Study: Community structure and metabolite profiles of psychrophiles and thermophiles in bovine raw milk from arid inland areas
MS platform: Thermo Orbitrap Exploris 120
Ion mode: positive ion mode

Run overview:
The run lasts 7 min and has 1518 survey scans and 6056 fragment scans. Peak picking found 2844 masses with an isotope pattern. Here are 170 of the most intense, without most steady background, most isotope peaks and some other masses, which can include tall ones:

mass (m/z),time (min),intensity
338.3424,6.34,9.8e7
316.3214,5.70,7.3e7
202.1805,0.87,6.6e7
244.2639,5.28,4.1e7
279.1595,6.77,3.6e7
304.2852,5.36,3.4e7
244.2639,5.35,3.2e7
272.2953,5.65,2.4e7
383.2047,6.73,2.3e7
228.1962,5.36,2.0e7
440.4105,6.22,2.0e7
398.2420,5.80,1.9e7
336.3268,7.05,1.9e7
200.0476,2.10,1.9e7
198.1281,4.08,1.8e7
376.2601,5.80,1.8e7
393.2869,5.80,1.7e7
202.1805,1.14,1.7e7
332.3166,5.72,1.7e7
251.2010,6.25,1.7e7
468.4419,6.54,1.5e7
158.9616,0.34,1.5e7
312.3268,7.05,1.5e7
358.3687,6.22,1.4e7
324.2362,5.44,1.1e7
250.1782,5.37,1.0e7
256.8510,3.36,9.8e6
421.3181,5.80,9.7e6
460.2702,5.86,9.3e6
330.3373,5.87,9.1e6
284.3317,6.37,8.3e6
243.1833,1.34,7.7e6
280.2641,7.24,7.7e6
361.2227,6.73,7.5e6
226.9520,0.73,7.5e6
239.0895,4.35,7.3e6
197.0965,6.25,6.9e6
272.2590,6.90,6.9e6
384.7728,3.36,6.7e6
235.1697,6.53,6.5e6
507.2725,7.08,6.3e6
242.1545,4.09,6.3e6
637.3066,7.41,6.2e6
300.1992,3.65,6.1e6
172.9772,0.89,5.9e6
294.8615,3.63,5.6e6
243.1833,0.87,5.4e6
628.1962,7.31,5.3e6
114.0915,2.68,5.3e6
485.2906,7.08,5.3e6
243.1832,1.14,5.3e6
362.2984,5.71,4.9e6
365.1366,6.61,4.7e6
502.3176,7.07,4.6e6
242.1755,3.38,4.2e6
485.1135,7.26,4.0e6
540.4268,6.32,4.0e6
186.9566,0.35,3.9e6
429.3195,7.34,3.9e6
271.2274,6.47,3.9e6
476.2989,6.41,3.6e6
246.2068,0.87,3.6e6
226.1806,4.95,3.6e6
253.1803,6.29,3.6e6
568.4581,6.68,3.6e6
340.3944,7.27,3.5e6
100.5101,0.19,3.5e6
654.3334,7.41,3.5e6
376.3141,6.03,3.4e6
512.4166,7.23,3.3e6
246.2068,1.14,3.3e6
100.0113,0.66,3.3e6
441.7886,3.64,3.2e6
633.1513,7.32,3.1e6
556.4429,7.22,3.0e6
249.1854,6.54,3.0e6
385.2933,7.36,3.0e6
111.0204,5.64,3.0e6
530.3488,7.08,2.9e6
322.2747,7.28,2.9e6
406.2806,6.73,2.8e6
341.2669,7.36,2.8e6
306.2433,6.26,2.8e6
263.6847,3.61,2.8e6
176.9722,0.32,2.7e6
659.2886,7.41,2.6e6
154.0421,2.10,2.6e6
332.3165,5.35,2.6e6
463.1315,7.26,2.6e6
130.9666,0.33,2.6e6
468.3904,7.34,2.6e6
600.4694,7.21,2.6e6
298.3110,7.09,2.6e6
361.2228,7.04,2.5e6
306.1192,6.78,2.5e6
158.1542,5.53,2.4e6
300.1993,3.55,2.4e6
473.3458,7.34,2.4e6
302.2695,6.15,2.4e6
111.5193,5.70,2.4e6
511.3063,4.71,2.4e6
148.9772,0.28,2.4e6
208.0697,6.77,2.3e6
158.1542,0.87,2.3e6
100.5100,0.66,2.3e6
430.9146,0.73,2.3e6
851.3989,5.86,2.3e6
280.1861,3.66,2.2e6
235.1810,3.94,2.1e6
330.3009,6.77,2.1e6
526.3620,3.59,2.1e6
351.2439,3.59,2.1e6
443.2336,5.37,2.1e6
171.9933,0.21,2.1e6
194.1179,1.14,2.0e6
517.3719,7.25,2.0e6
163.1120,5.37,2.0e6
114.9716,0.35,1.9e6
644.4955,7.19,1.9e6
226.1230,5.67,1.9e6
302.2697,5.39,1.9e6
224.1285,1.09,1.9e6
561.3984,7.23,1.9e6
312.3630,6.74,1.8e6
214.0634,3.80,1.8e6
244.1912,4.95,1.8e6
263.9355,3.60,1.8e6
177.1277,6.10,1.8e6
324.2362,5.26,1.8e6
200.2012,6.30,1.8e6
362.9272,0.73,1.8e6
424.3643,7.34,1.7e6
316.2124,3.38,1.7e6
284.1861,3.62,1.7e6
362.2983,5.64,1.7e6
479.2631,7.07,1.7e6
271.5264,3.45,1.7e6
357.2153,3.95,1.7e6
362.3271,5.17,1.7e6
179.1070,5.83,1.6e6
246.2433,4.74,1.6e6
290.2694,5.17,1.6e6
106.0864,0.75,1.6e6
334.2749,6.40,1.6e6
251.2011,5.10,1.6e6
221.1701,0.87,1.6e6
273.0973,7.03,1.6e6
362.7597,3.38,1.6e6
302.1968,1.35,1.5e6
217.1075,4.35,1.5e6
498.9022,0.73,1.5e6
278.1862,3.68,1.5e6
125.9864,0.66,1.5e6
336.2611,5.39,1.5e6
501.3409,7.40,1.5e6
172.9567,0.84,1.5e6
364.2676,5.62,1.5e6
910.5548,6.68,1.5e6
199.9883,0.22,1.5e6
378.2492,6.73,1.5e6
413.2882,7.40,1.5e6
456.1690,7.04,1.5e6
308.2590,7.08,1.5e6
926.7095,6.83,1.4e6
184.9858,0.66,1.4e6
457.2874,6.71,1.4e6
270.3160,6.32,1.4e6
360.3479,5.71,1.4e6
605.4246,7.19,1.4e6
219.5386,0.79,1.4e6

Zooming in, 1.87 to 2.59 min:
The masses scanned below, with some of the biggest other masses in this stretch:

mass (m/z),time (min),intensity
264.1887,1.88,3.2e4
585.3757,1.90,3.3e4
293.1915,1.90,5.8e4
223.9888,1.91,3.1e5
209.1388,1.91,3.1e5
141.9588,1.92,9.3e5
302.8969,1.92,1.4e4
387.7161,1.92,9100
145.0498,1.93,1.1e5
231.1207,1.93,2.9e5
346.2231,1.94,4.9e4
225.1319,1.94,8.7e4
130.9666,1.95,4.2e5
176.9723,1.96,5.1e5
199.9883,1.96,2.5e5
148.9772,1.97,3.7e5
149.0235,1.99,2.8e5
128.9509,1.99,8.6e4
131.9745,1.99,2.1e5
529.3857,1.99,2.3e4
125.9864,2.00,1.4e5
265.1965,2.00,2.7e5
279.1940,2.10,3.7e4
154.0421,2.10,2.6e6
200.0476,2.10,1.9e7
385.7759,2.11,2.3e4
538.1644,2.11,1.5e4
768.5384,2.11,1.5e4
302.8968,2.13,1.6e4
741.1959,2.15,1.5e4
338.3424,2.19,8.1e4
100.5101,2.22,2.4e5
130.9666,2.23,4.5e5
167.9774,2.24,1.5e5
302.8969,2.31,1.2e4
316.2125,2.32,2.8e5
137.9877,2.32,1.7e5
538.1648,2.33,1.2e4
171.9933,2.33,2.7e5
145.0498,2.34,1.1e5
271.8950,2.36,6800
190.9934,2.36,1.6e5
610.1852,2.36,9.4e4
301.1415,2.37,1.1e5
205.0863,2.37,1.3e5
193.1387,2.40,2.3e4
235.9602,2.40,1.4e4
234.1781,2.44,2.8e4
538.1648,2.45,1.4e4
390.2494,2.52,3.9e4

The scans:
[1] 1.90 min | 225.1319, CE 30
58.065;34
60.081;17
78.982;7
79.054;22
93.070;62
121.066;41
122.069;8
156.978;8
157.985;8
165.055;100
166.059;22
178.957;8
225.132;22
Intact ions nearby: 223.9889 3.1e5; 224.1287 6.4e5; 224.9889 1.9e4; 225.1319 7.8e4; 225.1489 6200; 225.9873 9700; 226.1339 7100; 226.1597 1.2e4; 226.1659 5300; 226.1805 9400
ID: The ion is C12H18NO3+. The selected precursor is its M+1 isotope peak. Confidence 0.98.

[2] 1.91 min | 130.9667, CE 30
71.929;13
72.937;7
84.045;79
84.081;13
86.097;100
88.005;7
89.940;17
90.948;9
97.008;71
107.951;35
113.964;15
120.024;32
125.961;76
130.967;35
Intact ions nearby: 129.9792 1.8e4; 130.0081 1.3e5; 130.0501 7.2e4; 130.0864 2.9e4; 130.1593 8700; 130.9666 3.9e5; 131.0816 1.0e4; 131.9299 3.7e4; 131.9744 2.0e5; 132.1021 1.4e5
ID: No formula scored well. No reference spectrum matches.

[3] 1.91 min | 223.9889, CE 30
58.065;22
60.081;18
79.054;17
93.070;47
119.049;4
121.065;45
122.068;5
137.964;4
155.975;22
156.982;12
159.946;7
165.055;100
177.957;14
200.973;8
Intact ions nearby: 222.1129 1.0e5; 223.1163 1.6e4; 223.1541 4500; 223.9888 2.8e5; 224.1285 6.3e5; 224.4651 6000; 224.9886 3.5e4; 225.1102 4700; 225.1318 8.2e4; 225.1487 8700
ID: No formula scored well. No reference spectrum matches. The spectrum may be mixed.

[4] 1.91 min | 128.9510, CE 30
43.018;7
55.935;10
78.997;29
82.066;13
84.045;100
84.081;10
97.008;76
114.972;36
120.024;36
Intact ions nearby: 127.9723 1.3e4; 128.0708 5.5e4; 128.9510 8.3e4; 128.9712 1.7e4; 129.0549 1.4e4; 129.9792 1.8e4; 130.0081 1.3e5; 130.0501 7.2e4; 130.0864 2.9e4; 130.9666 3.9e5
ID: Best ion formula, uncertain: C2H3Cl2O2+. This spectrum alone may not be enough to confirm it. Much of the strong signal is not assigned to this ion.

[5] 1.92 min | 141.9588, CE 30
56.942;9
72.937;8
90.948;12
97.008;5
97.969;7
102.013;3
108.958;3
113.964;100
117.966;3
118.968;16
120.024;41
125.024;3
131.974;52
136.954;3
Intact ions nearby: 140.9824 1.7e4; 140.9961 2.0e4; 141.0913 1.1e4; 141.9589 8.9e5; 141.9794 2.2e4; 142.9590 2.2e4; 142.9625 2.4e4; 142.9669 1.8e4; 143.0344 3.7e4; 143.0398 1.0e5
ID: Reads as inorganic or metal-containing ion. Confidence 0.80.

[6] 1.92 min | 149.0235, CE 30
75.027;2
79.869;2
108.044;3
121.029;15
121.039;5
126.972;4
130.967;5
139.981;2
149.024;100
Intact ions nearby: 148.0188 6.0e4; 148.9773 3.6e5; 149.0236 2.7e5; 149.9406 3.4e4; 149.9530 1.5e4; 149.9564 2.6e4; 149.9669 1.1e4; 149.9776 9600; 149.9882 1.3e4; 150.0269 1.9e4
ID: Best ion formula, uncertain: C8H5O3+. Possibly formed in the source. The spectrum may be mixed.

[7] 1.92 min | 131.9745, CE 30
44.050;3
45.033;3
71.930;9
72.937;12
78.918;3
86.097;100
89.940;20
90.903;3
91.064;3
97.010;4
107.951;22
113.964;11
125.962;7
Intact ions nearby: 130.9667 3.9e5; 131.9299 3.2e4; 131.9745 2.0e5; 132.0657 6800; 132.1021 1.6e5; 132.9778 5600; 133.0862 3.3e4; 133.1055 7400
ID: Reads as inorganic or metal-containing ion. Confidence 0.80. The spectrum may be mixed.

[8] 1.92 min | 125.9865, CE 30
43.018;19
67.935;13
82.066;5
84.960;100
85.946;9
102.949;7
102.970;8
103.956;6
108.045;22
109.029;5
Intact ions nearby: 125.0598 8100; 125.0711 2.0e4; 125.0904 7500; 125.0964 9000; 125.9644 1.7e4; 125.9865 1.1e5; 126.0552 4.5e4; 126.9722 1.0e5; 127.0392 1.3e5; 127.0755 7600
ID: Reads as inorganic or metal-containing ion. Confidence 0.80.

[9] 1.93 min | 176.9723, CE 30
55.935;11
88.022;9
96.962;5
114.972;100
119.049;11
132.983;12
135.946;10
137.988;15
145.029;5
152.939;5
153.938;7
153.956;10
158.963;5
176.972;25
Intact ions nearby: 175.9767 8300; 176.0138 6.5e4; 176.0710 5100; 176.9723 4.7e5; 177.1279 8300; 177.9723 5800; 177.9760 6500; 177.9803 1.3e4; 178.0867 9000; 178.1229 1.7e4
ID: Reads as inorganic or metal-containing ion. Confidence 0.80.

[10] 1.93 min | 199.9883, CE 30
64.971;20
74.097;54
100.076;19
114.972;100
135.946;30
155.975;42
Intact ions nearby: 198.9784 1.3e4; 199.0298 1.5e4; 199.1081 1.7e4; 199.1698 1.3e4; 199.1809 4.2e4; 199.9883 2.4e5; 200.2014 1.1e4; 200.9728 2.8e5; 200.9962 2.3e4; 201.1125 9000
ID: Reads as metal adduct ion. Confidence 0.54.

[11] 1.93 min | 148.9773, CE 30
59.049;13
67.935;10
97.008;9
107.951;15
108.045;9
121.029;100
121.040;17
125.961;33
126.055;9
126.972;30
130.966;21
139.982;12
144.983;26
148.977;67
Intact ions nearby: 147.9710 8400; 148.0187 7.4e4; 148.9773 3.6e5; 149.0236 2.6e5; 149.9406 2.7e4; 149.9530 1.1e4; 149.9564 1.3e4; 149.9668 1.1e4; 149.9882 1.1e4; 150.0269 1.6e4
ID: Probably not a sample metabolite as such: iron adduct ion, FeC3H6N2Na+. A better scan would help confirm this. Confidence 0.94.

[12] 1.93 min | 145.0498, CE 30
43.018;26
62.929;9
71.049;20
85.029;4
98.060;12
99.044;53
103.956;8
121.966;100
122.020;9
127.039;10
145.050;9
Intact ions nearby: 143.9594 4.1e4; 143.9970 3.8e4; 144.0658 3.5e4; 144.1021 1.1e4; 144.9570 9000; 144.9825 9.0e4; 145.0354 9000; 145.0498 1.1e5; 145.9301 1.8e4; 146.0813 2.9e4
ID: The ion is C6H9O4+. Much of the strong signal is not assigned to this ion. The spectrum may be mixed.

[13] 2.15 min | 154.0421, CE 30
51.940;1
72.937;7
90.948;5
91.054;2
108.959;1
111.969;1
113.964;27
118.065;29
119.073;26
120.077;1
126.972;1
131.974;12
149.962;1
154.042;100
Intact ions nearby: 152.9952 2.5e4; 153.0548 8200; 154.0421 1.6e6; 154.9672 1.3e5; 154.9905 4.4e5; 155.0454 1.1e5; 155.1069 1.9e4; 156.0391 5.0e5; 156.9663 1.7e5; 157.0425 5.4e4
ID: The ion is C8H9ClN+. Possibly formed in the source. Confidence 0.98.
Annotated peaks: 154.042 C8H9ClN+ (precursor) | 119.073 C8H9N+• | 118.065 C8H8N+ | 91.054 C7H7+

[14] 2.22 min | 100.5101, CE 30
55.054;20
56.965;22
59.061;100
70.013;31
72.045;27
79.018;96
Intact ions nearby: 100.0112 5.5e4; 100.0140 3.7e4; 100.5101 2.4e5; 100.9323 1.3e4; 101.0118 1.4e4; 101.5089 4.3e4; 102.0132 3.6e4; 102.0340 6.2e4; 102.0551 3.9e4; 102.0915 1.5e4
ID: No formula scored well. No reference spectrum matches.

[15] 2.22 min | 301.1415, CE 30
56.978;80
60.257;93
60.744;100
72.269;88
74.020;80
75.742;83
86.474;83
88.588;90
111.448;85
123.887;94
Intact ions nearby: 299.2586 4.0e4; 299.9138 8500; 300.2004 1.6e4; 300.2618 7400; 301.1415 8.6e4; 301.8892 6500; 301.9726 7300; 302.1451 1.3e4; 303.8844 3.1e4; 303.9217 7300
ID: The ion is C16H22NaO4+. Another ion of the same compound would help confirm this. Much of the strong signal is not assigned to this ion.

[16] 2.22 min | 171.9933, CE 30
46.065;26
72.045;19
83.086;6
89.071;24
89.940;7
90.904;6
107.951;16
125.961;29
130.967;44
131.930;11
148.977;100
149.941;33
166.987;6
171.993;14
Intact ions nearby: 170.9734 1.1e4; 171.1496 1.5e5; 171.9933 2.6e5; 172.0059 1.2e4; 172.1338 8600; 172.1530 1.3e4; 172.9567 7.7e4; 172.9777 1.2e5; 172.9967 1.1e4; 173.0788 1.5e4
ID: Reads as inorganic or metal-containing ion. Confidence 0.80.

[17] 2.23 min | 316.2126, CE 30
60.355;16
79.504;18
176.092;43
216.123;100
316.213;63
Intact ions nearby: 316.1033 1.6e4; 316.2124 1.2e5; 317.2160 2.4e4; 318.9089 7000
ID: The ion is C16H30NO5+. A better scan would help confirm this. Confidence 0.93.
Annotated peaks: 316.213 C16H30NO5+ (precursor) | 216.123 C10H18NO4+ | 176.092 C7H14NO4+
Chance of each structure for C16H29NO5 [M+H]+: 0.07 COC(=O)CCC(=O)OCCN1C(C)(C)CC(O)CC1(C)C | 0.03 C=C(CC(=O)OC)OOCCN1C(C)(C)CC(O)CC1(C)C | 0.90 not listed

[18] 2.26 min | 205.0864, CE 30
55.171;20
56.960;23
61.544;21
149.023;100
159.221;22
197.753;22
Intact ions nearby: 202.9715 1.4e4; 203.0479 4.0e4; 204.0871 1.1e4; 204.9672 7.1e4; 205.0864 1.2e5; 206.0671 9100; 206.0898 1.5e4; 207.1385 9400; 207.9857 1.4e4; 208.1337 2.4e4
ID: The ion is C12H13O3+. A better scan would help confirm this. Much of the strong signal is not assigned to this ion.

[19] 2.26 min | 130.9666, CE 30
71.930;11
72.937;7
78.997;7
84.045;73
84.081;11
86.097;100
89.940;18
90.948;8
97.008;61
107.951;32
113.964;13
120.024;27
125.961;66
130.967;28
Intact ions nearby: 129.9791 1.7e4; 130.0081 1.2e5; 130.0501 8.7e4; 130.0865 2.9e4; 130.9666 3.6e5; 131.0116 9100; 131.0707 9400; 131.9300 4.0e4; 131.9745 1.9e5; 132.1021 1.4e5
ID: No formula scored well. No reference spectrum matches.

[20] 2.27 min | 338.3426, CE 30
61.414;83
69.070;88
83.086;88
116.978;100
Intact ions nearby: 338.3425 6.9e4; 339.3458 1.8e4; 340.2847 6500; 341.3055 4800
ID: Best ion formula, uncertain: C22H44NO+. Much of the strong signal is not assigned to this ion.

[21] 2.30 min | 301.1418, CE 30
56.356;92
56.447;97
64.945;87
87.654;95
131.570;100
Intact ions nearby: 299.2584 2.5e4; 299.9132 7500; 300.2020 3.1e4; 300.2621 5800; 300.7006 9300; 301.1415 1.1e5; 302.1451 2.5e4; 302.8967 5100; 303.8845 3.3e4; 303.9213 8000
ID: The ion is C16H22NaO4+. Another ion of the same compound would help confirm this. Much of the strong signal is not assigned to this ion.

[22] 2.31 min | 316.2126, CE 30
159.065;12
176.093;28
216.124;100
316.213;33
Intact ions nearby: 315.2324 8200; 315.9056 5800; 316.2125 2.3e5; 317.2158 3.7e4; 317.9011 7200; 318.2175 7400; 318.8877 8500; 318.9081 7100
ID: Tentatively COC(=O)CCC(=O)OCCN1C(C)(C)CC(O)CC1(C)C (C16H29NO5, [M+H]+). Confidence 0.64.
Annotated peaks: 316.213 C16H30NO5+ (precursor) | 216.124 C10H18NO4+ | 176.093 C7H14NO4+ | 159.065 C7H11O4+
Chance of each structure for C16H29NO5 [M+H]+: 0.64 COC(=O)CCC(=O)OCCN1C(C)(C)CC(O)CC1(C)C | 0.06 C=C(CC(=O)OC)OOCCN1C(C)(C)CC(O)CC1(C)C | 0.03 COC(=O)CCC(=O)OCCN1C(C)(C)CCC(O)C1(C)C | 0.27 not listed

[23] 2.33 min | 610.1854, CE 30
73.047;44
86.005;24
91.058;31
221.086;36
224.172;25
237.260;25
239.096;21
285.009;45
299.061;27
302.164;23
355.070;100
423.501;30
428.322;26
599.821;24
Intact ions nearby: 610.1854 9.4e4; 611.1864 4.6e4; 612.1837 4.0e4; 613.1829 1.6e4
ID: Reads as siloxane background ion. A better scan would help confirm this. Confidence 0.93.

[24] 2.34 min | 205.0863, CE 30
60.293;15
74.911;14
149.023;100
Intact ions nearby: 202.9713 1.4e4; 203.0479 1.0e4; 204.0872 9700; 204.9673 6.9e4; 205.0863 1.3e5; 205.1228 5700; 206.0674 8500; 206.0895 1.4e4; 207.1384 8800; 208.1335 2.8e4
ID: The ion is C12H13O3+. A better scan would help confirm this. Confidence 0.96.
Annotated peaks: 149.023 C8H5O3+

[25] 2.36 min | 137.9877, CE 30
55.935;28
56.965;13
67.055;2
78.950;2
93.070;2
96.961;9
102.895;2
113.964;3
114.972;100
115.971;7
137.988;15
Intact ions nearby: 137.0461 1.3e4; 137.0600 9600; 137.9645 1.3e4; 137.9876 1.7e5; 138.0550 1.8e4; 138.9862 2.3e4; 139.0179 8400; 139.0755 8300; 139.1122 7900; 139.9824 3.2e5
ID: Reads as inorganic or metal-containing ion. Confidence 0.80.

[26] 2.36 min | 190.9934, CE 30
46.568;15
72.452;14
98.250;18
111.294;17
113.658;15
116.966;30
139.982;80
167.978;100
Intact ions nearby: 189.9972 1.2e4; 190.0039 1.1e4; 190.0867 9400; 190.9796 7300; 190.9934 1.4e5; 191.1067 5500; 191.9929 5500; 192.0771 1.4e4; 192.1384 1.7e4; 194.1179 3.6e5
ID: Reads as inorganic or metal-containing ion. Confidence 0.80.

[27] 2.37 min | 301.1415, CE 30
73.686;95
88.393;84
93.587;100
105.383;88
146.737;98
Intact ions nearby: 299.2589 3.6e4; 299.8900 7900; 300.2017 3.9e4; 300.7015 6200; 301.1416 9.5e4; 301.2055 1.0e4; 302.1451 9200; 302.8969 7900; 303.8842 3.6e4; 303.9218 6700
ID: The ion is C16H22NaO4+. Another ion of the same compound would help confirm this. Much of the strong signal is not assigned to this ion.

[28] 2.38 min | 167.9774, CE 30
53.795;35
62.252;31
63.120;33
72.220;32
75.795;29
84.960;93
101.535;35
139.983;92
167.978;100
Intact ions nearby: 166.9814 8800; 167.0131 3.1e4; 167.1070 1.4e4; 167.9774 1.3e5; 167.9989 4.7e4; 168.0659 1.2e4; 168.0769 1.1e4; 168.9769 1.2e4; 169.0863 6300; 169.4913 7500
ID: Reads as inorganic or metal-containing ion. A better scan would help confirm this. Confidence 0.78.

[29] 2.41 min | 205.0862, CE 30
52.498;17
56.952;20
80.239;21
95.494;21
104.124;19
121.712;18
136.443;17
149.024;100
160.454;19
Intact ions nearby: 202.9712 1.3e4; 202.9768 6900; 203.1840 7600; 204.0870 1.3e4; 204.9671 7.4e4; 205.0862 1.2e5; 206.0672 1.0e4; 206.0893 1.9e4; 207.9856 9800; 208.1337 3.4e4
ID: The ion is C12H13O3+. Much of the strong signal is not assigned to this ion.

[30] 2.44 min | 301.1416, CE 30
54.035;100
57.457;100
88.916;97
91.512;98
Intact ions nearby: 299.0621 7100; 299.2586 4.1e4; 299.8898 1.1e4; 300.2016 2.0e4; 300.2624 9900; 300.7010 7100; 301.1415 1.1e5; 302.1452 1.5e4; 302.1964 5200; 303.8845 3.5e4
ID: The ion is C16H22NaO4+. Another ion of the same compound would help confirm this. Much of the strong signal is not assigned to this ion.

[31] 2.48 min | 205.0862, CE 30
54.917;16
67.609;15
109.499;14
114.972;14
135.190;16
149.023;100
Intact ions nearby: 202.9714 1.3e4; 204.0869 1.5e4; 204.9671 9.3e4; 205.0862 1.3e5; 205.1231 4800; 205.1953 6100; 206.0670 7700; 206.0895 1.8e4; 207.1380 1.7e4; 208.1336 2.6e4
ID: The ion is C12H13O3+. Confidence 0.99.
Annotated peaks: 149.023 C8H5O3+
Chance of each structure for C12H14O4 [M+H-H2O]+: 0.14 Monobutyl phthalate, CCCCOC(=O)c1ccccc1C(=O)O | 0.86 not listed

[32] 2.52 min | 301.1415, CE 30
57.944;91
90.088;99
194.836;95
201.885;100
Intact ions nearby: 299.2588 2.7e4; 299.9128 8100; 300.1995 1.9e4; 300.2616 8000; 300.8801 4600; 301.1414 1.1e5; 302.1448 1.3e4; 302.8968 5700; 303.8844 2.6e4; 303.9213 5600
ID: The ion is C16H22NaO4+. Another ion of the same compound would help confirm this. Much of the strong signal is not assigned to this ion.

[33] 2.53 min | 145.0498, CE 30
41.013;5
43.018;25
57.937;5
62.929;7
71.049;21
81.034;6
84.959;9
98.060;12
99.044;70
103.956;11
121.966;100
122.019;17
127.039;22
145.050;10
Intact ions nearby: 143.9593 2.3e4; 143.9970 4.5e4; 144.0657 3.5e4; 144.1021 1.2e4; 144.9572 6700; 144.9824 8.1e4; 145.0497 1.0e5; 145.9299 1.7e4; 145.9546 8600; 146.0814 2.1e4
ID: The ion is C6H9O4+.

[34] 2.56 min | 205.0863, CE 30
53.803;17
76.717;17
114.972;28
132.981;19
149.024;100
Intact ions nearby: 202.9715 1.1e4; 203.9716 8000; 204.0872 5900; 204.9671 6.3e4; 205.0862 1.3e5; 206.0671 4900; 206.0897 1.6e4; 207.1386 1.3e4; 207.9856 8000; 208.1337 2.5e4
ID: The ion is C12H13O3+. Confidence 0.99.
Annotated peaks: 149.024 C8H5O3+
Chance of each structure for C12H14O4 [M+H-H2O]+: 0.14 Monobutyl phthalate, CCCCOC(=O)c1ccccc1C(=O)O | 0.86 not listed

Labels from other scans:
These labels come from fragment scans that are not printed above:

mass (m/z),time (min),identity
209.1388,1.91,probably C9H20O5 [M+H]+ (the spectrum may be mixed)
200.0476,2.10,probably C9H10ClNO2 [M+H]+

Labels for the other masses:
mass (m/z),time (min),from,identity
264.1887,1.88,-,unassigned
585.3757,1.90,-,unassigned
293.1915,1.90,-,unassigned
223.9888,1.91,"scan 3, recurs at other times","unassigned (perhaps background, or a peak's tail)"
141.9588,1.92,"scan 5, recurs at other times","probably an inorganic or metal-containing ion (perhaps background, or a peak's tail)"
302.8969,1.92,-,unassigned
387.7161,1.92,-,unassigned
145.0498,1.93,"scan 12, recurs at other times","probably C6H9O4+ (the spectrum may be mixed) (perhaps background, or a peak's tail)"
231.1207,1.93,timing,probably [M+Na]+ of the molecule that gives 209.1388 (C9H20O5)
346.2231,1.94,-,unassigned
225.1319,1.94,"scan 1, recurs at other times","perhaps an isotope peak of C12H18NO3+ (perhaps background, or a peak's tail)"
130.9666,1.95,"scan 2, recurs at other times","unassigned (perhaps background, or a peak's tail)"
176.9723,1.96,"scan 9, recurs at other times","probably an inorganic or metal-containing ion (perhaps background, or a peak's tail)"
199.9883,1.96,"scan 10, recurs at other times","probably a metal adduct ion (perhaps background, or a peak's tail)"
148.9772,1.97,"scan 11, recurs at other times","probably an iron adduct ion (perhaps background, or a peak's tail)"
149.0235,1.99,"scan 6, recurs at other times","tentatively C8H5O3+ (the spectrum may be mixed) (perhaps background, or a peak's tail)"
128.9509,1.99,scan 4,tentatively C2H3Cl2O2+ (the spectrum may be mixed)
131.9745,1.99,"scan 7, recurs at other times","probably an inorganic or metal-containing ion (perhaps background, or a peak's tail)"
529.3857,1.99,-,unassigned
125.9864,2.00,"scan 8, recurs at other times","probably an inorganic or metal-containing ion (perhaps background, or a peak's tail)"
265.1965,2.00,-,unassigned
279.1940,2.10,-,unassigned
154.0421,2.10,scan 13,probably C8H9ClN+
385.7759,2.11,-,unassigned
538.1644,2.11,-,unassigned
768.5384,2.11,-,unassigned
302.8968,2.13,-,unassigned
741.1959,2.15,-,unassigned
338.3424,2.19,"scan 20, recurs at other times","tentatively C22H44NO+ (the spectrum may be mixed) (perhaps background, or a peak's tail)"
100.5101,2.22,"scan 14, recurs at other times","unassigned (perhaps background, or a peak's tail)"
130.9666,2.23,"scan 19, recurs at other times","unassigned (perhaps background, or a peak's tail)"
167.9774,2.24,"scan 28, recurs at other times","probably an inorganic or metal-containing ion (perhaps background, or a peak's tail)"
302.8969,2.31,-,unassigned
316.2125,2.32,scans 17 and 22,"tentatively COC(=O)CCC(=O)OCCN1C(C)(C)CC(O)CC1(C)C, C16H29NO5 [M+H]+, usually a lab contaminant"
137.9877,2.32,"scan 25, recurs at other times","probably an inorganic or metal-containing ion (perhaps background, or a peak's tail)"
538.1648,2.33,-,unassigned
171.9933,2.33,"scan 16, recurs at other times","probably an inorganic or metal-containing ion (perhaps background, or a peak's tail)"
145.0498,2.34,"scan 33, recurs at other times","probably C6H9O4+ (perhaps background, or a peak's tail)"
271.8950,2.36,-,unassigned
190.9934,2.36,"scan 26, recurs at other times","probably an inorganic or metal-containing ion (perhaps background, or a peak's tail)"
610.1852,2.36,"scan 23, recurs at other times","probably a siloxane background ion (perhaps background, or a peak's tail)"
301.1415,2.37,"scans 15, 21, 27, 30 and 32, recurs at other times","probably C16H22NaO4+ (the spectrum may be mixed) (perhaps background, or a peak's tail)"
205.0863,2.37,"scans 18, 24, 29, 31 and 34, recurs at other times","probably C12H13O3+ (the spectrum may be mixed) (perhaps background, or a peak's tail)"
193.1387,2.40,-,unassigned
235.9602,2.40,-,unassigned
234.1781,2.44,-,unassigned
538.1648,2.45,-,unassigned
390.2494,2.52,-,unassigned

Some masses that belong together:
- At 1.91 min, 2 masses probably come from one molecule, C9H20O5: 209.1388 [M+H]+ and 231.1207 [M+Na]+.